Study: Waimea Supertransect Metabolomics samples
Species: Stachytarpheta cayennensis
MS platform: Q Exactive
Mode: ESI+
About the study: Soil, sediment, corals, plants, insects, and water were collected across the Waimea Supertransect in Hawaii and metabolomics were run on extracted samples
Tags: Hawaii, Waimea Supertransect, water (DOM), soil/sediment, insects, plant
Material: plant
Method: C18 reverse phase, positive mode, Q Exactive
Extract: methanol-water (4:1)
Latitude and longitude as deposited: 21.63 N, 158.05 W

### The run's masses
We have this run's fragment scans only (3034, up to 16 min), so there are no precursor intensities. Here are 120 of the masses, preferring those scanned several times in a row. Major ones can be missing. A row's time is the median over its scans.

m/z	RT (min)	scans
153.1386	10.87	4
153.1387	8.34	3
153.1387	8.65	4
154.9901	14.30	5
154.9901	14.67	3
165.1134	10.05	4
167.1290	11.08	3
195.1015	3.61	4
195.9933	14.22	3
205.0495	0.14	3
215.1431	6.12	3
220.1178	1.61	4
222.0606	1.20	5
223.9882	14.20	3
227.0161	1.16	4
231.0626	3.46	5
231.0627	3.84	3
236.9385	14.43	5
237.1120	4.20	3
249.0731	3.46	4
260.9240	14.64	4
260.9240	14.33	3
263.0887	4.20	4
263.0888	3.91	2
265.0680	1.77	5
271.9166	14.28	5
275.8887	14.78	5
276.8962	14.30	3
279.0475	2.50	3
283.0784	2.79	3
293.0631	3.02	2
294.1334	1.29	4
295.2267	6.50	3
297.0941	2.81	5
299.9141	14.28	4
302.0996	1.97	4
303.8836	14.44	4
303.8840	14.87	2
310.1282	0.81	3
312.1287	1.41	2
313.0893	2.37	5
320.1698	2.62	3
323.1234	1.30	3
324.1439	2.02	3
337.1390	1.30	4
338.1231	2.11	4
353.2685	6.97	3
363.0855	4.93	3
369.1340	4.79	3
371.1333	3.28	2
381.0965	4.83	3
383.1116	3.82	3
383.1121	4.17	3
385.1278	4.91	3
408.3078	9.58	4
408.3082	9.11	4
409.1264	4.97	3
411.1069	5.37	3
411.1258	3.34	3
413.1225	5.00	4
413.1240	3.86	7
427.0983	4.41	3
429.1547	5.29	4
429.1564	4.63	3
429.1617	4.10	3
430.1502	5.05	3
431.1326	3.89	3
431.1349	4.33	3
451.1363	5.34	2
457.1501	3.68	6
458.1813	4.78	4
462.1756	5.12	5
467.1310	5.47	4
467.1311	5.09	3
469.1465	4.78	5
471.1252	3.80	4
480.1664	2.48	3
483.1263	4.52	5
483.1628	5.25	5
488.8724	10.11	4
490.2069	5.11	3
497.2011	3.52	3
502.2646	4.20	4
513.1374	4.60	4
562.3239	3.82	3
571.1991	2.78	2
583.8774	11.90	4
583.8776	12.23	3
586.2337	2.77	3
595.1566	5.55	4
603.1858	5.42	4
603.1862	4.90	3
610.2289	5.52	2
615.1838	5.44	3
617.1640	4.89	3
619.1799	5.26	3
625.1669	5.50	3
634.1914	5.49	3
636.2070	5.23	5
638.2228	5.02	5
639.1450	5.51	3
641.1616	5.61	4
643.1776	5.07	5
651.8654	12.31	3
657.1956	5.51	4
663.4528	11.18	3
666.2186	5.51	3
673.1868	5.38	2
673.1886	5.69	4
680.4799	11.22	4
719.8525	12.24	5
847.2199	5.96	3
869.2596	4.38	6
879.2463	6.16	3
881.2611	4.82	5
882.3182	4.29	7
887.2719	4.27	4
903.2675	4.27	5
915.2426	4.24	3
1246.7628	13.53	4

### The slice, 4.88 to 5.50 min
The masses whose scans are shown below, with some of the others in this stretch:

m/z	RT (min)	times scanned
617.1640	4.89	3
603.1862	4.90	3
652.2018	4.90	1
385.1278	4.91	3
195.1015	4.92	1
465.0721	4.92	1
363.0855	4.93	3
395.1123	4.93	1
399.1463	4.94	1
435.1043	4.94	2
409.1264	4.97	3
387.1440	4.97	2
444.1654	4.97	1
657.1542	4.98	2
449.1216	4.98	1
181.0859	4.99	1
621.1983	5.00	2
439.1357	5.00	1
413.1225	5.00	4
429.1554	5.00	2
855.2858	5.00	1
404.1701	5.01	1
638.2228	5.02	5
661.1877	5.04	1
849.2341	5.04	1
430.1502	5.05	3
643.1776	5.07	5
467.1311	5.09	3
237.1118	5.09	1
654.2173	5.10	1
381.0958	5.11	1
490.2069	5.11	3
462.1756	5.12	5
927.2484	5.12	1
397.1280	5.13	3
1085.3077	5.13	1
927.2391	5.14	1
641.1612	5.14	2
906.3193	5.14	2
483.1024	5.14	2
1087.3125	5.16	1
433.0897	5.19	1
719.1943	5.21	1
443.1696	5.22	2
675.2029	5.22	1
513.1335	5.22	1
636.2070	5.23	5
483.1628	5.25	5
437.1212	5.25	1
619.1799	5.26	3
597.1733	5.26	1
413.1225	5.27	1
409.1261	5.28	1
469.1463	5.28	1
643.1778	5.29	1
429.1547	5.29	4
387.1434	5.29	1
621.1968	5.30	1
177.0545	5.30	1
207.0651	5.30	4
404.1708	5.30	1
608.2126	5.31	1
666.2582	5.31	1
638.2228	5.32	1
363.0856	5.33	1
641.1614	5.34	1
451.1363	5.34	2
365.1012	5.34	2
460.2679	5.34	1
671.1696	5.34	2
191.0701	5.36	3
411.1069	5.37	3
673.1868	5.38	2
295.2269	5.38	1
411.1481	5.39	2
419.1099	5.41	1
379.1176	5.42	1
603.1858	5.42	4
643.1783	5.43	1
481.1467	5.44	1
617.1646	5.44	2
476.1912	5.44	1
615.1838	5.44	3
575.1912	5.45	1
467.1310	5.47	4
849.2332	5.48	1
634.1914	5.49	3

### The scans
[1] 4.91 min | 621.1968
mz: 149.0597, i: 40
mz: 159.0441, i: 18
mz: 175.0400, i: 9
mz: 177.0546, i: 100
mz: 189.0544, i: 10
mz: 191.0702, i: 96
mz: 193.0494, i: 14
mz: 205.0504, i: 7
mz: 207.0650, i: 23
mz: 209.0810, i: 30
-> Likely formula C33H32O12 ([M+H]+, ion C33H33O12+). This ion alone may not settle the call.
Peak formulas, by exact mass:
  209.0810 C11H13O4+
  207.0650 C11H11O4+
  205.0504 C11H9O4+
  193.0494 C10H9O4+
  191.0702 C11H11O3+
  189.0544 C11H9O3+
  177.0546 C10H9O3+
  175.0400 C10H7O3+
  159.0441 C10H7O2+
  149.0597 C9H9O2+

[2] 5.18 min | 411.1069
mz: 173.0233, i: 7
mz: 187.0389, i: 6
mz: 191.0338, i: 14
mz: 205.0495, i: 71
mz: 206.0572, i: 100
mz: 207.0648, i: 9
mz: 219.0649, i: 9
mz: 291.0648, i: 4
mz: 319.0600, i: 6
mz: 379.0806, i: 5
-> Tentative composition C22H19O8+.
Peak formulas, by exact mass:
  319.0600 C19H11O5+ loss of C3H8O3
  291.0648 C18H11O4+
  219.0649 C12H11O4+
  207.0648 C11H11O4+
  206.0572 C11H10O4+•
  205.0495 C11H9O4+
  191.0338 C10H7O4+
  187.0389 C11H7O3+

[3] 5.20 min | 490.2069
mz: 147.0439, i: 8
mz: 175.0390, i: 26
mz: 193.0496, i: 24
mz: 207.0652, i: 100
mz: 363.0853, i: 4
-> Tentative composition C25H32NO9+.
Peak formulas, by exact mass:
  207.0652 C11H11O4+
  193.0496 C10H9O4+
  175.0390 C10H7O3+
  147.0439 C9H7O2+

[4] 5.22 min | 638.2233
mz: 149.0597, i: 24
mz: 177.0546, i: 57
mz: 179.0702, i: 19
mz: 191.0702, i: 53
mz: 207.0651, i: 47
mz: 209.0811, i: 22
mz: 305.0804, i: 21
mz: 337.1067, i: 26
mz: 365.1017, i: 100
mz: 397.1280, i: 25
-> This mass peaks at the same time as that of scan 1, and the two masses fit one molecule, C33H32O12, as [M+H]+ there and [M+NH4]+ here. That would make the ion C33H36NO12+.
Peak formulas, by exact mass:
  397.1280 C22H21O7+
  365.1017 C21H17O6+
  337.1067 C20H17O5+
  209.0811 C11H13O4+
  207.0651 C11H11O4+
  191.0702 C11H11O3+
  179.0702 C10H11O3+
  177.0546 C10H9O3+
  149.0597 C9H9O2+

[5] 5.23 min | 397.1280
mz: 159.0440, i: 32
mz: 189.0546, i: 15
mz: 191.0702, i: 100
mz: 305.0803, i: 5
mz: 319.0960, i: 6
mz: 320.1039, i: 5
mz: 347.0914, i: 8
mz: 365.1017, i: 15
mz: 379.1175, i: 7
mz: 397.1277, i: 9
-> Composition C22H21O7+; not identified further.
Peak formulas, by exact mass:
  397.1277 C22H21O7+ precursor
  379.1175 C22H19O6+ loss of H2O
  365.1017 C21H17O6+ loss of CH4O
  347.0914 C21H15O5+
  191.0702 C11H11O3+
  189.0546 C11H9O3+
  159.0440 C10H7O2+
Ranked candidates for C22H20O7 [M+H]+:
  Preussomerin YT2, COC1CCC23Oc4cccc5c4C(Oc4ccc(O)c1c42)(O3)C(OC)CC5=O 13%
  COC(=O)C1=COC2OC3C(=Cc4ccc(C)c(OC)c4)C(=O)OC34C=CC1C24 3%
  not listed 84%

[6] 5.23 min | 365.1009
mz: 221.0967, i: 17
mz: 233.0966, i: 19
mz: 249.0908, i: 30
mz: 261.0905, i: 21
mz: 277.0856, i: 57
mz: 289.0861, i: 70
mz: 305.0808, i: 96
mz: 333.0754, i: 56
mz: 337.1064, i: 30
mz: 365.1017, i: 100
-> Composition C21H17O6+; not identified further.
Peak formulas, by exact mass:
  365.1017 C21H17O6+ precursor
  333.0754 C20H13O5+ loss of CH4O
  305.0808 C19H13O4+ loss of C2H4O2
  289.0861 C19H13O3+ loss of C2H4O3
  277.0856 C18H13O3+ loss of C3H4O3
  249.0908 C17H13O2+
  233.0966 C17H13O+
  221.0967 C16H13O+

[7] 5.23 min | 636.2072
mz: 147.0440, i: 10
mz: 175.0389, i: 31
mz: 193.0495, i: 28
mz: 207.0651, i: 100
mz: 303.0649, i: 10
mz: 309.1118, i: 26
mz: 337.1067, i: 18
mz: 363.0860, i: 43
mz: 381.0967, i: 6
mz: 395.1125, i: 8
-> Likely formula C33H30O12 ([M+NH4]+, ion C33H34NO12+).
Peak formulas, by exact mass:
  395.1125 C22H19O7+
  381.0967 C21H17O7+
  363.0860 C21H15O6+
  337.1067 C20H17O5+
  309.1118 C19H17O4+
  303.0649 C19H11O4+
  207.0651 C11H11O4+
  193.0495 C10H9O4+
  175.0389 C10H7O3+
  147.0440 C9H7O2+

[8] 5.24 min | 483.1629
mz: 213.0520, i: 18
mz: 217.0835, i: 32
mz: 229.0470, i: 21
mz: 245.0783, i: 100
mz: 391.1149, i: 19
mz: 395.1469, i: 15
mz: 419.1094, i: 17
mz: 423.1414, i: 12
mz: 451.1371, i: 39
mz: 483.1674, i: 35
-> Tentative composition C24H28NaO9+.
Peak formulas, by exact mass:
  483.1674 C24H28NaO9+ precursor
  451.1371 C23H24NaO8+ loss of CH4O
  423.1414 C22H24NaO7+ loss of C2H4O2
  395.1469 C21H24NaO6+ loss of C3H4O3
  391.1149 C21H20NaO6+ loss of C3H8O3
  245.0783 C12H14NaO4+
  229.0470 C11H10NaO4+
  217.0835 C11H14NaO3+
  213.0520 C11H10NaO3+
Ranked candidates for C24H28O9 [M+Na]+:
  COC(=O)C=CC1=CC2C(=O)C(OC)(OC)C1C(C(=O)OC)C2c1ccc(OC)c(OC)c1 35%
  not listed 65%

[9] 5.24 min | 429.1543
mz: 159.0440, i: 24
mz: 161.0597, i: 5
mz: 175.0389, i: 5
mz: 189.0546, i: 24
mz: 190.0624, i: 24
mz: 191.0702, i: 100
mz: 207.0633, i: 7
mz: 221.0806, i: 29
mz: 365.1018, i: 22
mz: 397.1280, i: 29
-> Likely formula C23H24O8 ([M+H]+, ion C23H25O8+).
Peak formulas, by exact mass:
  397.1280 C22H21O7+ loss of CH4O
  365.1018 C21H17O6+
  221.0806 C12H13O4+
  191.0702 C11H11O3+
  190.0624 C11H10O3+•
  189.0546 C11H9O3+
  175.0389 C10H7O3+
  161.0597 C10H9O2+
  159.0440 C10H7O2+
Ranked candidates for C23H24O8 [M+H]+:
  COC(=O)C=Cc1ccc(OCOc2ccc(C=CC(=O)OC)cc2OC)c(OC)c1 18%
  COC(=O)C=Cc1cc(OC)c2c(c1)C(C(=O)OC)C(c1ccc(OC)c(OC)c1)O2 7%
  not listed 75%

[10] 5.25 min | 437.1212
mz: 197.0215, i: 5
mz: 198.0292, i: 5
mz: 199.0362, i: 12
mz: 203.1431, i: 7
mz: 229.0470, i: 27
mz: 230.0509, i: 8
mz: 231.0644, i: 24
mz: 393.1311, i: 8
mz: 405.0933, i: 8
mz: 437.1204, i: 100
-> Likely formula C22H22O8 ([M+Na]+, ion C22H22NaO8+).
Peak formulas, by exact mass:
  437.1204 C22H22NaO8+ precursor
  393.1311 C21H22NaO6+ loss of CO2
  229.0470 C11H10NaO4+
  203.1431 C14H19O+
  199.0362 C10H8NaO3+
  198.0292 C10H7NaO3+•
  197.0215 C10H6NaO3+

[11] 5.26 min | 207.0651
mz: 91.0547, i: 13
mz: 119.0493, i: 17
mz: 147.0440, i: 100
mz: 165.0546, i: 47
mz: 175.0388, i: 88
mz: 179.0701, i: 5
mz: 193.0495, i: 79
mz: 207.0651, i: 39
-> Composition C11H11O4+; not identified further.
Peak formulas, by exact mass:
  207.0651 C11H11O4+ precursor
  193.0495 C10H9O4+ loss of CH2
  179.0701 C10H11O3+ loss of CO
  175.0388 C10H7O3+ loss of CH4O
  165.0546 C9H9O3+ loss of C2H2O
  147.0440 C9H7O2+ loss of C2H4O2
  119.0493 C8H7O+ loss of C3H4O3
  91.0547 C7H7+

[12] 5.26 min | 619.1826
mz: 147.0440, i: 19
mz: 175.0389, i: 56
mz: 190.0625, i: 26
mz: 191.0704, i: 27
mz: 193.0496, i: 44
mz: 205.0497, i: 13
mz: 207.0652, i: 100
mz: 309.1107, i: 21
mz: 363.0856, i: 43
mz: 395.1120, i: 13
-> Elutes with scan 7, and together they fit one molecule, C33H30O12, as [M+NH4]+ there and [M+H]+ here. So this ion is probably C33H31O12+.
Peak formulas, by exact mass:
  395.1120 C22H19O7+
  207.0652 C11H11O4+
  205.0497 C11H9O4+
  193.0496 C10H9O4+
  191.0704 C11H11O3+
  190.0625 C11H10O3+•
  175.0389 C10H7O3+
  147.0440 C9H7O2+

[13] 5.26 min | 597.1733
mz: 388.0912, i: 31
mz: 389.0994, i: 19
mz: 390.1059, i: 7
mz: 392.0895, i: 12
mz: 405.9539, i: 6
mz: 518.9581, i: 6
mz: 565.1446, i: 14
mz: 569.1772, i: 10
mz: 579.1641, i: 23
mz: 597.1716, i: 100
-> Tentative composition C32H30NaO10+. This ion alone may not settle the call.

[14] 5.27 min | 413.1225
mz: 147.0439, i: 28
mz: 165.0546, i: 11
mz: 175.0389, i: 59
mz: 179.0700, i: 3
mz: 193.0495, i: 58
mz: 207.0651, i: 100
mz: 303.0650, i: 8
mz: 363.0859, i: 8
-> Tentative composition C22H21O8+.
Peak formulas, by exact mass:
  363.0859 C21H15O6+
  303.0650 C19H11O4+
  207.0651 C11H11O4+
  193.0495 C10H9O4+
  175.0389 C10H7O3+
  165.0546 C9H9O3+
  147.0439 C9H7O2+

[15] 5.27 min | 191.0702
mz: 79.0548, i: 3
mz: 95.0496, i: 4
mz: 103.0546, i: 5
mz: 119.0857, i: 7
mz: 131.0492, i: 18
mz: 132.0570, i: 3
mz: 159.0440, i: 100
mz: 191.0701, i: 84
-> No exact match. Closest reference: Sinapyl alcohol, COc1cc(C=CCO)cc(OC)c1O ([M+H-H2O]+ 193.0859), shifted by -2.0157 (-H2). That gives C11H11O3+. The link is tentative.
Peak formulas, by exact mass:
  191.0701 C11H11O3+ precursor
  159.0440 C10H7O2+ loss of CH4O
  131.0492 C9H7O+ loss of C2H4O2
  119.0857 C9H11+ loss of C2O3
  103.0546 C8H7+ loss of C3H4O3
  95.0496 C6H7O+ loss of C5H4O2
  79.0548 C6H7+

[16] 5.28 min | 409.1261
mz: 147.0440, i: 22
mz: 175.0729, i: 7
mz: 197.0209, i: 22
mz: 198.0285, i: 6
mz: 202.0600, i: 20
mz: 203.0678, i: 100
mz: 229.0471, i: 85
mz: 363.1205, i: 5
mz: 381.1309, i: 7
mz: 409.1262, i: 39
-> Likely formula C21H22O7 ([M+Na]+, ion C21H22NaO7+).
Peak formulas, by exact mass:
  409.1262 C21H22NaO7+ precursor
  381.1309 C20H22NaO6+ loss of CO
  363.1205 C20H20NaO5+ loss of CH2O2
  229.0471 C11H10NaO4+
  203.0678 C10H12NaO3+
  202.0600 C10H11NaO3+•
  197.0209 C10H6NaO3+
  175.0729 C9H12NaO2+
  147.0440 C9H7O2+

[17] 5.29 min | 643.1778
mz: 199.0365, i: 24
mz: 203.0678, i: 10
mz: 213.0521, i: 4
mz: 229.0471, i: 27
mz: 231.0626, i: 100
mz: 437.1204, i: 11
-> Likely formula C33H32O12 ([M+Na]+, ion C33H32NaO12+).
Peak formulas, by exact mass:
  437.1204 C22H22NaO8+
  231.0626 C11H12NaO4+
  229.0471 C11H10NaO4+
  213.0521 C11H10NaO3+
  203.0678 C10H12NaO3+
  199.0365 C10H8NaO3+

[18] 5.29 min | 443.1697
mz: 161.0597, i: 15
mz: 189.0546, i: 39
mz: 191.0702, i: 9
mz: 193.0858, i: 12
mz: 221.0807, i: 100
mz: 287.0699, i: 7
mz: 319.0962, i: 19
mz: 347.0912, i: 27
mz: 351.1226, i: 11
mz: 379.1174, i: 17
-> Tentative composition C24H27O8+.
Peak formulas, by exact mass:
  379.1174 C22H19O6+
  351.1226 C21H19O5+ loss of C3H8O3
  347.0912 C21H15O5+
  221.0807 C12H13O4+
  193.0858 C11H13O3+
  191.0702 C11H11O3+
  189.0546 C11H9O3+
  161.0597 C10H9O2+

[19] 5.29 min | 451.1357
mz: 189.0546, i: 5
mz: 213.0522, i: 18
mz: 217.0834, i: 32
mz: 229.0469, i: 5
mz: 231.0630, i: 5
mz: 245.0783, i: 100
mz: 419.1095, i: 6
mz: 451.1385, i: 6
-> Comes out with scan 9, and the two masses fit one molecule, C23H24O8, as [M+H]+ there and [M+Na]+ here. That would make the ion C23H24NaO8+.
Peak formulas, by exact mass:
  451.1385 C23H24NaO8+ precursor
  245.0783 C12H14NaO4+
  231.0630 C11H12NaO4+
  229.0469 C11H10NaO4+
  217.0834 C11H14NaO3+
  213.0522 C11H10NaO3+
  189.0546 C11H9O3+

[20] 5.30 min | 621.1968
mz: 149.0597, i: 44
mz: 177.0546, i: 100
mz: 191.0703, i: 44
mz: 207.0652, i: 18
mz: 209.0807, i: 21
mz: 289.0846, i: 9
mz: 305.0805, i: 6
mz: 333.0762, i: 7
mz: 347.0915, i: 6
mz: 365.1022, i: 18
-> Comes out with scan 17, and together they fit one molecule, C33H32O12, as [M+Na]+ there and [M+H]+ here. That would make the ion C33H33O12+.
Peak formulas, by exact mass:
  365.1022 C21H17O6+
  347.0915 C21H15O5+
  333.0762 C20H13O5+
  305.0805 C19H13O4+
  209.0807 C11H13O4+
  207.0652 C11H11O4+
  191.0703 C11H11O3+
  177.0546 C10H9O3+
  149.0597 C9H9O2+

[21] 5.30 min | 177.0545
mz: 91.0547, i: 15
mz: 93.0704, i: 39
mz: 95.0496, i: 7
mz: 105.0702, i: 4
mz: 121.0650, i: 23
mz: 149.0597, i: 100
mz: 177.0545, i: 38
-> Composition C10H9O3+; not identified further. Likely class: Benzofurans.
Peak formulas, by exact mass:
  177.0545 C10H9O3+ precursor
  149.0597 C9H9O2+ loss of CO
  121.0650 C8H9O+ loss of C2O2
  105.0702 C8H9+ loss of C2O3
  95.0496 C6H7O+ loss of C4H2O2
  93.0704 C7H9+ loss of C3O3
  91.0547 C7H7+ loss of C3H2O3

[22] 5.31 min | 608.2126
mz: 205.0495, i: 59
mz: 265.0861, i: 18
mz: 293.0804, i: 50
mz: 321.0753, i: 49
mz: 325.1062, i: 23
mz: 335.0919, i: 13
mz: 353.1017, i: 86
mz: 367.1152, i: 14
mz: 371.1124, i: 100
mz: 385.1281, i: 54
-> Likely formula C32H30O11 ([M+NH4]+, ion C32H34NO11+).
Peak formulas, by exact mass:
  385.1281 C21H21O7+
  371.1124 C20H19O7+
  353.1017 C20H17O6+
  335.0919 C20H15O5+
  321.0753 C19H13O5+
  265.0861 C17H13O3+
  205.0495 C11H9O4+

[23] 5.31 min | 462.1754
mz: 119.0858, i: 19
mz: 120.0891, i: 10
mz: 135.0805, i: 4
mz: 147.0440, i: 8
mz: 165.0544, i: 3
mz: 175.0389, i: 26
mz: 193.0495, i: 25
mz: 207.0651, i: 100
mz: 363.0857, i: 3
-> Likely formula C23H24O9 ([M+NH4]+, ion C23H28NO9+).
Peak formulas, by exact mass:
  207.0651 C11H11O4+
  193.0495 C10H9O4+
  175.0389 C10H7O3+
  147.0440 C9H7O2+
  135.0805 C9H11O+
  119.0858 C9H11+

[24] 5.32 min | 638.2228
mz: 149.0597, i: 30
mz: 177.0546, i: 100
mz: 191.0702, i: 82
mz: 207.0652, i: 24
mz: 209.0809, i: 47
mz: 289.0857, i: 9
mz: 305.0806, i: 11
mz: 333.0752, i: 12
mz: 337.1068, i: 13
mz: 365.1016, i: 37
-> Appears at about the same time as scan 17, and the two masses fit one molecule, C33H32O12, as [M+Na]+ there and [M+NH4]+ here. The ion is then C33H36NO12+.
Peak formulas, by exact mass:
  365.1016 C21H17O6+
  337.1068 C20H17O5+
  305.0806 C19H13O4+
  289.0857 C19H13O3+
  209.0809 C11H13O4+
  207.0652 C11H11O4+
  191.0702 C11H11O3+
  177.0546 C10H9O3+
  149.0597 C9H9O2+

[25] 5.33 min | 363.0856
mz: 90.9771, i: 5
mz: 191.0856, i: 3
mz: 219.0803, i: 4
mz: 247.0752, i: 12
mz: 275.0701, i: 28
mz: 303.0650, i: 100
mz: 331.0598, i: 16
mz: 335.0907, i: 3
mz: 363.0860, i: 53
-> Tentative composition C21H15O6+.
Peak formulas, by exact mass:
  363.0860 C21H15O6+ precursor
  331.0598 C20H11O5+ loss of CH4O
  303.0650 C19H11O4+ loss of C2H4O2
  275.0701 C18H11O3+ loss of C3H4O3
  247.0752 C17H11O2+
  219.0803 C16H11O+

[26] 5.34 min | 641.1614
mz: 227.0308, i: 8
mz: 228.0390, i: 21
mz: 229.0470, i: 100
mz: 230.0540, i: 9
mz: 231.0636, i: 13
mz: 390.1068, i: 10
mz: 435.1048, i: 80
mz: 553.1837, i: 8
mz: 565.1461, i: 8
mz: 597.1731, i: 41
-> Tentative composition C33H30NaO12+. This ion alone may not settle the call.
Peak formulas, by exact mass:
  597.1731 C32H30NaO10+ loss of CO2
  565.1461 C31H26NaO9+ loss of C2H4O3
  553.1837 C31H30NaO8+ loss of C2O4
  435.1048 C22H20NaO8+
  231.0636 C11H12NaO4+
  229.0470 C11H10NaO4+
  228.0390 C11H9NaO4+•

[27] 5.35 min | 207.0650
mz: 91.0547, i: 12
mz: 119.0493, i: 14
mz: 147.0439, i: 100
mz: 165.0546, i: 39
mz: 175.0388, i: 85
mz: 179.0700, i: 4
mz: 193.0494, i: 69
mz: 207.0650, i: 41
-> Composition C11H11O4+; not identified further.
Peak formulas, by exact mass:
  207.0650 C11H11O4+ precursor
  193.0494 C10H9O4+ loss of CH2
  179.0700 C10H11O3+ loss of CO
  175.0388 C10H7O3+ loss of CH4O
  165.0546 C9H9O3+ loss of C2H2O
  147.0439 C9H7O2+ loss of C2H4O2
  119.0493 C8H7O+ loss of C3H4O3
  91.0547 C7H7+

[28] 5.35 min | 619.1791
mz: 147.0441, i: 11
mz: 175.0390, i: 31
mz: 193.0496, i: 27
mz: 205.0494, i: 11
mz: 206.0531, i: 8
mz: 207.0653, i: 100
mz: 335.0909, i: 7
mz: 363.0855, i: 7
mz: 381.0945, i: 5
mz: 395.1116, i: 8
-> Appears at about the same time as scan 7, and together they fit one molecule, C33H30O12, as [M+NH4]+ there and [M+H]+ here. The ion is then C33H31O12+.
Peak formulas, by exact mass:
  207.0653 C11H11O4+
  205.0494 C11H9O4+
  193.0496 C10H9O4+
  175.0390 C10H7O3+
  147.0441 C9H7O2+

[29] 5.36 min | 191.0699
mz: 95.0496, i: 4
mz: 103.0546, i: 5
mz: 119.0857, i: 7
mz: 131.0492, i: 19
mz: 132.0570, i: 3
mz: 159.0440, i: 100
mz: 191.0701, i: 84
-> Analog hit: Sinapyl alcohol | COc1cc(C=CCO)cc(OC)c1O | [M+H-H2O]+ | delta -2.0157 | -H2. Ion formula C11H11O3+. Treat the relationship as a lead only.
Peak formulas, by exact mass:
  191.0701 C11H11O3+ precursor
  159.0440 C10H7O2+ loss of CH4O
  131.0492 C9H7O+ loss of C2H4O2
  119.0857 C9H11+ loss of C2O3
  103.0546 C8H7+ loss of C3H4O3
  95.0496 C6H7O+ loss of C5H4O2

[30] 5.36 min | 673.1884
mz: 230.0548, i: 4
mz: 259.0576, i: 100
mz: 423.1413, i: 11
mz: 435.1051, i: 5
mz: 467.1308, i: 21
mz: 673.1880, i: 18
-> Tentative composition C34H34NaO13+.
Peak formulas, by exact mass:
  673.1880 C34H34NaO13+ precursor
  467.1308 C23H24NaO9+
  435.1051 C22H20NaO8+
  423.1413 C22H24NaO7+
  259.0576 C12H12NaO5+

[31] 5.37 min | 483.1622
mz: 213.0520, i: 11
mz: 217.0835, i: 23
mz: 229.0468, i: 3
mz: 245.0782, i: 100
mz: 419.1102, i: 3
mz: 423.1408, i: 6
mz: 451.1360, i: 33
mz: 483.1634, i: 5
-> Tentative composition C24H28NaO9+.
Peak formulas, by exact mass:
  483.1634 C24H28NaO9+ precursor
  451.1360 C23H24NaO8+ loss of CH4O
  423.1408 C22H24NaO7+ loss of C2H4O2
  245.0782 C12H14NaO4+
  217.0835 C11H14NaO3+
  213.0520 C11H10NaO3+
Ranked candidates for C24H28O9 [M+Na]+:
  COC(=O)C=CC1=CC2C(=O)C(OC)(OC)C1C(C(=O)OC)C2c1ccc(OC)c(OC)c1 36%
  not listed 64%

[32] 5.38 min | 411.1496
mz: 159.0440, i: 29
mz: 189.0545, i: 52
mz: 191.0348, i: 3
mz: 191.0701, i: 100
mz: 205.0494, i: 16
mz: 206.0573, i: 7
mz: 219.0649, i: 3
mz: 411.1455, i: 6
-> Formula only (level 4): ion C16H27O12+; adduct uncertain.
Peak formulas, by exact mass:
  205.0494 C11H9O4+
  191.0701 C11H11O3+
  189.0545 C11H9O3+
  159.0440 C10H7O2+

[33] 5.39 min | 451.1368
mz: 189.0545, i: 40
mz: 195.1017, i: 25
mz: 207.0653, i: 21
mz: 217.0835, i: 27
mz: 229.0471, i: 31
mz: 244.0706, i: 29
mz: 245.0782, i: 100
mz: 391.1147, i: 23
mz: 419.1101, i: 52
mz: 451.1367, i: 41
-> Elutes with scan 9, and the two masses fit one molecule, C23H24O8, as [M+H]+ there and [M+Na]+ here. So this ion is probably C23H24NaO8+.
Peak formulas, by exact mass:
  451.1367 C23H24NaO8+ precursor
  419.1101 C22H20NaO7+ loss of CH4O
  391.1147 C21H20NaO6+ loss of C2H4O2
  245.0782 C12H14NaO4+
  244.0706 C12H13NaO4+•
  229.0471 C11H10NaO4+
  217.0835 C11H14NaO3+
  207.0653 C11H11O4+
  195.1017 C11H15O3+
  189.0545 C11H9O3+

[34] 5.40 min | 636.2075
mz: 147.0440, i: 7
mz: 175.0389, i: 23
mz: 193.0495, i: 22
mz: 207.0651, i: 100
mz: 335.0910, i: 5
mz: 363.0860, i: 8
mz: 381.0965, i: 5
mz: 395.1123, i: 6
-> Likely formula C33H30O12 ([M+NH4]+, ion C33H34NO12+).
Peak formulas, by exact mass:
  395.1123 C22H19O7+
  381.0965 C21H17O7+
  363.0860 C21H15O6+
  335.0910 C20H15O5+
  207.0651 C11H11O4+
  193.0495 C10H9O4+
  175.0389 C10H7O3+
  147.0440 C9H7O2+

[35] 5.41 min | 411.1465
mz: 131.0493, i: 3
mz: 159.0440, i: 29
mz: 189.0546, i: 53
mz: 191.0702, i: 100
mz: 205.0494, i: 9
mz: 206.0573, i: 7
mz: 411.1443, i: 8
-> Candidate ion formulas, none certain: C20H27O7S+, score 0.22.

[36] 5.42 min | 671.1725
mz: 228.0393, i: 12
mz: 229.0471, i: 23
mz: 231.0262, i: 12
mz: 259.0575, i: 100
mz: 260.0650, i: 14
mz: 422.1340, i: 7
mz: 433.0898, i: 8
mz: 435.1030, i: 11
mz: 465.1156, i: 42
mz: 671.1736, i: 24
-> Tentative composition C34H32NaO13+.
Peak formulas, by exact mass:
  671.1736 C34H32NaO13+ precursor
  465.1156 C23H22NaO9+
  433.0898 C22H18NaO8+
  259.0575 C12H12NaO5+
  231.0262 C10H8NaO5+
  229.0471 C11H10NaO4+
  228.0393 C11H9NaO4+•

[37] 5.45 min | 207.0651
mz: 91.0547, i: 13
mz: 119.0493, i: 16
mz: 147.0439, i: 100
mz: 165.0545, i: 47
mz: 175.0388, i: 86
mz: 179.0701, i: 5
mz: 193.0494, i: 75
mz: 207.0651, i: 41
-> Composition C11H11O4+; not identified further.
Peak formulas, by exact mass:
  207.0651 C11H11O4+ precursor
  193.0494 C10H9O4+ loss of CH2
  179.0701 C10H11O3+ loss of CO
  175.0388 C10H7O3+ loss of CH4O
  165.0545 C9H9O3+ loss of C2H2O
  147.0439 C9H7O2+ loss of C2H4O2
  119.0493 C8H7O+ loss of C3H4O3
  91.0547 C7H7+

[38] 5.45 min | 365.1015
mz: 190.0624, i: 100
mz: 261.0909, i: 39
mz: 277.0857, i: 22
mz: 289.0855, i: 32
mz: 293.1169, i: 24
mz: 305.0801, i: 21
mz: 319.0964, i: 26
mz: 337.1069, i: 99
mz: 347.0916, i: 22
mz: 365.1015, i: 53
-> Composition C21H17O6+; not identified further.
Peak formulas, by exact mass:
  365.1015 C21H17O6+ precursor
  347.0916 C21H15O5+ loss of H2O
  337.1069 C20H17O5+ loss of CO
  319.0964 C20H15O4+ loss of CH2O2
  293.1169 C19H17O3+ loss of C2O3
  289.0855 C19H13O3+ loss of C2H4O3
  277.0857 C18H13O3+ loss of C3H4O3
  261.0909 C18H13O2+
  190.0624 C11H10O3+•

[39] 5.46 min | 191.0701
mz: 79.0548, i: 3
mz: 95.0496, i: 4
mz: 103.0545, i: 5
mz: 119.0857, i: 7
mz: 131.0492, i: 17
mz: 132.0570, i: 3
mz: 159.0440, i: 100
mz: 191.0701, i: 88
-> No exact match. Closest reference: Sinapyl alcohol, COc1cc(C=CCO)cc(OC)c1O ([M+H-H2O]+ 193.0859), shifted by -2.0157 (-H2). That gives C11H11O3+. The scaffold is a hypothesis.
Peak formulas, by exact mass:
  191.0701 C11H11O3+ precursor
  159.0440 C10H7O2+ loss of CH4O
  131.0492 C9H7O+ loss of C2H4O2
  119.0857 C9H11+ loss of C2O3
  103.0545 C8H7+ loss of C3H4O3
  95.0496 C6H7O+ loss of C5H4O2
  79.0548 C6H7+

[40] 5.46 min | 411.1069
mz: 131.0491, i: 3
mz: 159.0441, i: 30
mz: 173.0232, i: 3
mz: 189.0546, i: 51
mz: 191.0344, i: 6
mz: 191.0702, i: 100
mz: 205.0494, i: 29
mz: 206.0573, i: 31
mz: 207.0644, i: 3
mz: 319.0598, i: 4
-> Formula only (level 4): ion C22H19O8+; adduct uncertain.
Peak formulas, by exact mass:
  319.0598 C19H11O5+ loss of C3H8O3
  206.0573 C11H10O4+•
  205.0494 C11H9O4+
  191.0702 C11H11O3+
  191.0344 C10H7O4+
  189.0546 C11H9O3+
  159.0441 C10H7O2+

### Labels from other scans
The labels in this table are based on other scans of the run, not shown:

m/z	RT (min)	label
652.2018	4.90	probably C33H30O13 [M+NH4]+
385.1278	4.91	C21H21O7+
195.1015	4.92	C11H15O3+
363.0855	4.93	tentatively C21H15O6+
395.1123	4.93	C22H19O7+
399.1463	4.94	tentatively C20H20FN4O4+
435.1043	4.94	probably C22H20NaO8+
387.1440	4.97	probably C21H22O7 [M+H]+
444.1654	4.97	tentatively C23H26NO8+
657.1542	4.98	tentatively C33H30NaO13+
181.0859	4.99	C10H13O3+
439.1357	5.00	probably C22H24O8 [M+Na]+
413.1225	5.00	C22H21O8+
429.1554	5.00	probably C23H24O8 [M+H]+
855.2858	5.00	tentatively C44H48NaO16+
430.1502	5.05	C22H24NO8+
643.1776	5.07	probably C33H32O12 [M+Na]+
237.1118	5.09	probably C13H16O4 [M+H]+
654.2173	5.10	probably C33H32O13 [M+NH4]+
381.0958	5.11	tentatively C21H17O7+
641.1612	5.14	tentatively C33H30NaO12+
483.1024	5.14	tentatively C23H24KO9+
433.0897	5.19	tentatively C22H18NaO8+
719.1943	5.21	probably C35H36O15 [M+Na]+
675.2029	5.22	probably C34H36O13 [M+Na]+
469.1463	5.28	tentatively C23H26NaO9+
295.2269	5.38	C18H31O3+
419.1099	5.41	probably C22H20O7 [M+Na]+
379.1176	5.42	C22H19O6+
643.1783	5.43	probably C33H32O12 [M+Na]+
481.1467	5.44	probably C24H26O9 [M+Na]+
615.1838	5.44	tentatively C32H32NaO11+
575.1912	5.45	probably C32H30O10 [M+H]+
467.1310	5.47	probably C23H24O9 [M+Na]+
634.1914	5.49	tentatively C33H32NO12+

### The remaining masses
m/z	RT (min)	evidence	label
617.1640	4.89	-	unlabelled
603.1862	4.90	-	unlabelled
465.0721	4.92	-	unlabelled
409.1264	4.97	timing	probably [M+Na]+ of the molecule that gives 387.1440 (C21H22O7)
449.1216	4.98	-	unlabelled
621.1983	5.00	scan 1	probably C33H32O12 [M+H]+
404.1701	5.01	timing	probably [M+NH4]+ of the molecule that gives 387.1440 (C21H22O7)
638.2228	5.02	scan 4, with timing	probably [M+NH4]+ of the molecule that gives 621.1983 (C33H32O12)
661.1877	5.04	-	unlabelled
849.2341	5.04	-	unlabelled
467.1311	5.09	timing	probably [M+Na]+ of the molecule that gives 462.1756 (C23H24O9)
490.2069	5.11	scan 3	tentatively C25H32NO9+
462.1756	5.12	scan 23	probably C23H24O9 [M+NH4]+
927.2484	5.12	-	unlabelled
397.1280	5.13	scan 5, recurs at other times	C22H21O7+ (perhaps background, or a peak's tail)
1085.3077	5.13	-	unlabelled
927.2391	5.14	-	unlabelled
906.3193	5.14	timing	probably [2M+NH4]+ of the molecule that gives 462.1756 (C23H24O9)
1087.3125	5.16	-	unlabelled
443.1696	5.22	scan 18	tentatively C24H27O8+
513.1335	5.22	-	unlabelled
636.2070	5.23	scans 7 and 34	probably C33H30O12 [M+NH4]+
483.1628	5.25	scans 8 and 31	tentatively C24H28NaO9+
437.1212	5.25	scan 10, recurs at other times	probably C22H22O8 [M+Na]+ (perhaps background, or a peak's tail)
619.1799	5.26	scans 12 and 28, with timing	probably [M+H]+ of the molecule that gives 636.2070 (C33H30O12)
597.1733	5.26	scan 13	tentatively C32H30NaO10+
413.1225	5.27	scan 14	tentatively C22H21O8+
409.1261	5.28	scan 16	probably C21H22O7 [M+Na]+
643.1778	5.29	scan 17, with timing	probably [M+Na]+ of the molecule that gives 621.1968 (C33H32O12)
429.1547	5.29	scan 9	probably C23H24O8 [M+H]+
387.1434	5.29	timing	probably [M+H]+ of the molecule that gives 409.1261 (C21H22O7)
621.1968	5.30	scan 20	probably C33H32O12 [M+H]+
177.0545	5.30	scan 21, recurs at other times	C10H9O3+ (perhaps background, or a peak's tail)
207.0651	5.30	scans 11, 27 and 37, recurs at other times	C11H11O4+ (perhaps background, or a peak's tail)
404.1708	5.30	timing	probably [M+NH4]+ of the molecule that gives 409.1261 (C21H22O7)
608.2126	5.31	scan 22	probably C32H30O11 [M+NH4]+
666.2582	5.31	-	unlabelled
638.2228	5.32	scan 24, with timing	probably [M+NH4]+ of the molecule that gives 621.1968 (C33H32O12)
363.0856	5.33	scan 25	tentatively C21H15O6+
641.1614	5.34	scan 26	tentatively C33H30NaO12+
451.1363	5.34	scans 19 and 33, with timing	probably [M+Na]+ of the molecule that gives 429.1547 (C23H24O8)
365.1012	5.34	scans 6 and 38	C21H17O6+
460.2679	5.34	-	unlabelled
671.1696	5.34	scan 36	tentatively C34H32NaO13+
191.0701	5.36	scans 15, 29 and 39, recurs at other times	C11H11O3+ (perhaps background, or a peak's tail)
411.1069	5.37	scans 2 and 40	tentatively C22H19O8+
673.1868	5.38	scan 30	tentatively C34H34NaO13+
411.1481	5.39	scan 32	C16H27O12+
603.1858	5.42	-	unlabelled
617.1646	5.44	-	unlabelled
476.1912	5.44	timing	probably [M+NH4]+ of the molecule that gives 481.1467 (C24H26O9)
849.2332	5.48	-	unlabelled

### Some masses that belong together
- At 4.97 min, 3 masses probably come from one molecule, C21H22O7: 387.1440 [M+H]+, 409.1264 [M+Na]+ and 404.1701 [M+NH4]+.
- At 5.00 min, 2 masses probably come from one molecule, C33H32O12: 621.1983 [M+H]+ and 638.2228 [M+NH4]+.
- At 5.12 min, 3 masses probably come from one molecule, C23H24O9: 462.1756 [M+NH4]+, 467.1311 [M+Na]+ and 906.3193 [2M+NH4]+.
- At 5.23 min, 2 masses probably come from one molecule, C33H30O12: 636.2070 [M+NH4]+ and 619.1799 [M+H]+.
- At 5.28 min, 3 masses probably come from one molecule, C21H22O7: 409.1261 [M+Na]+, 387.1434 [M+H]+ and 404.1708 [M+NH4]+.
- At 5.29 min, 2 masses probably come from one molecule, C23H24O8: 429.1547 [M+H]+ and 451.1363 [M+Na]+.
- At 5.30 min, 3 masses probably come from one molecule, C33H32O12: 621.1968 [M+H]+, 643.1778 [M+Na]+ and 638.2228 [M+NH4]+.
- At 5.44 min, 2 masses probably come from one molecule, C24H26O9: 481.1467 [M+Na]+ and 476.1912 [M+NH4]+.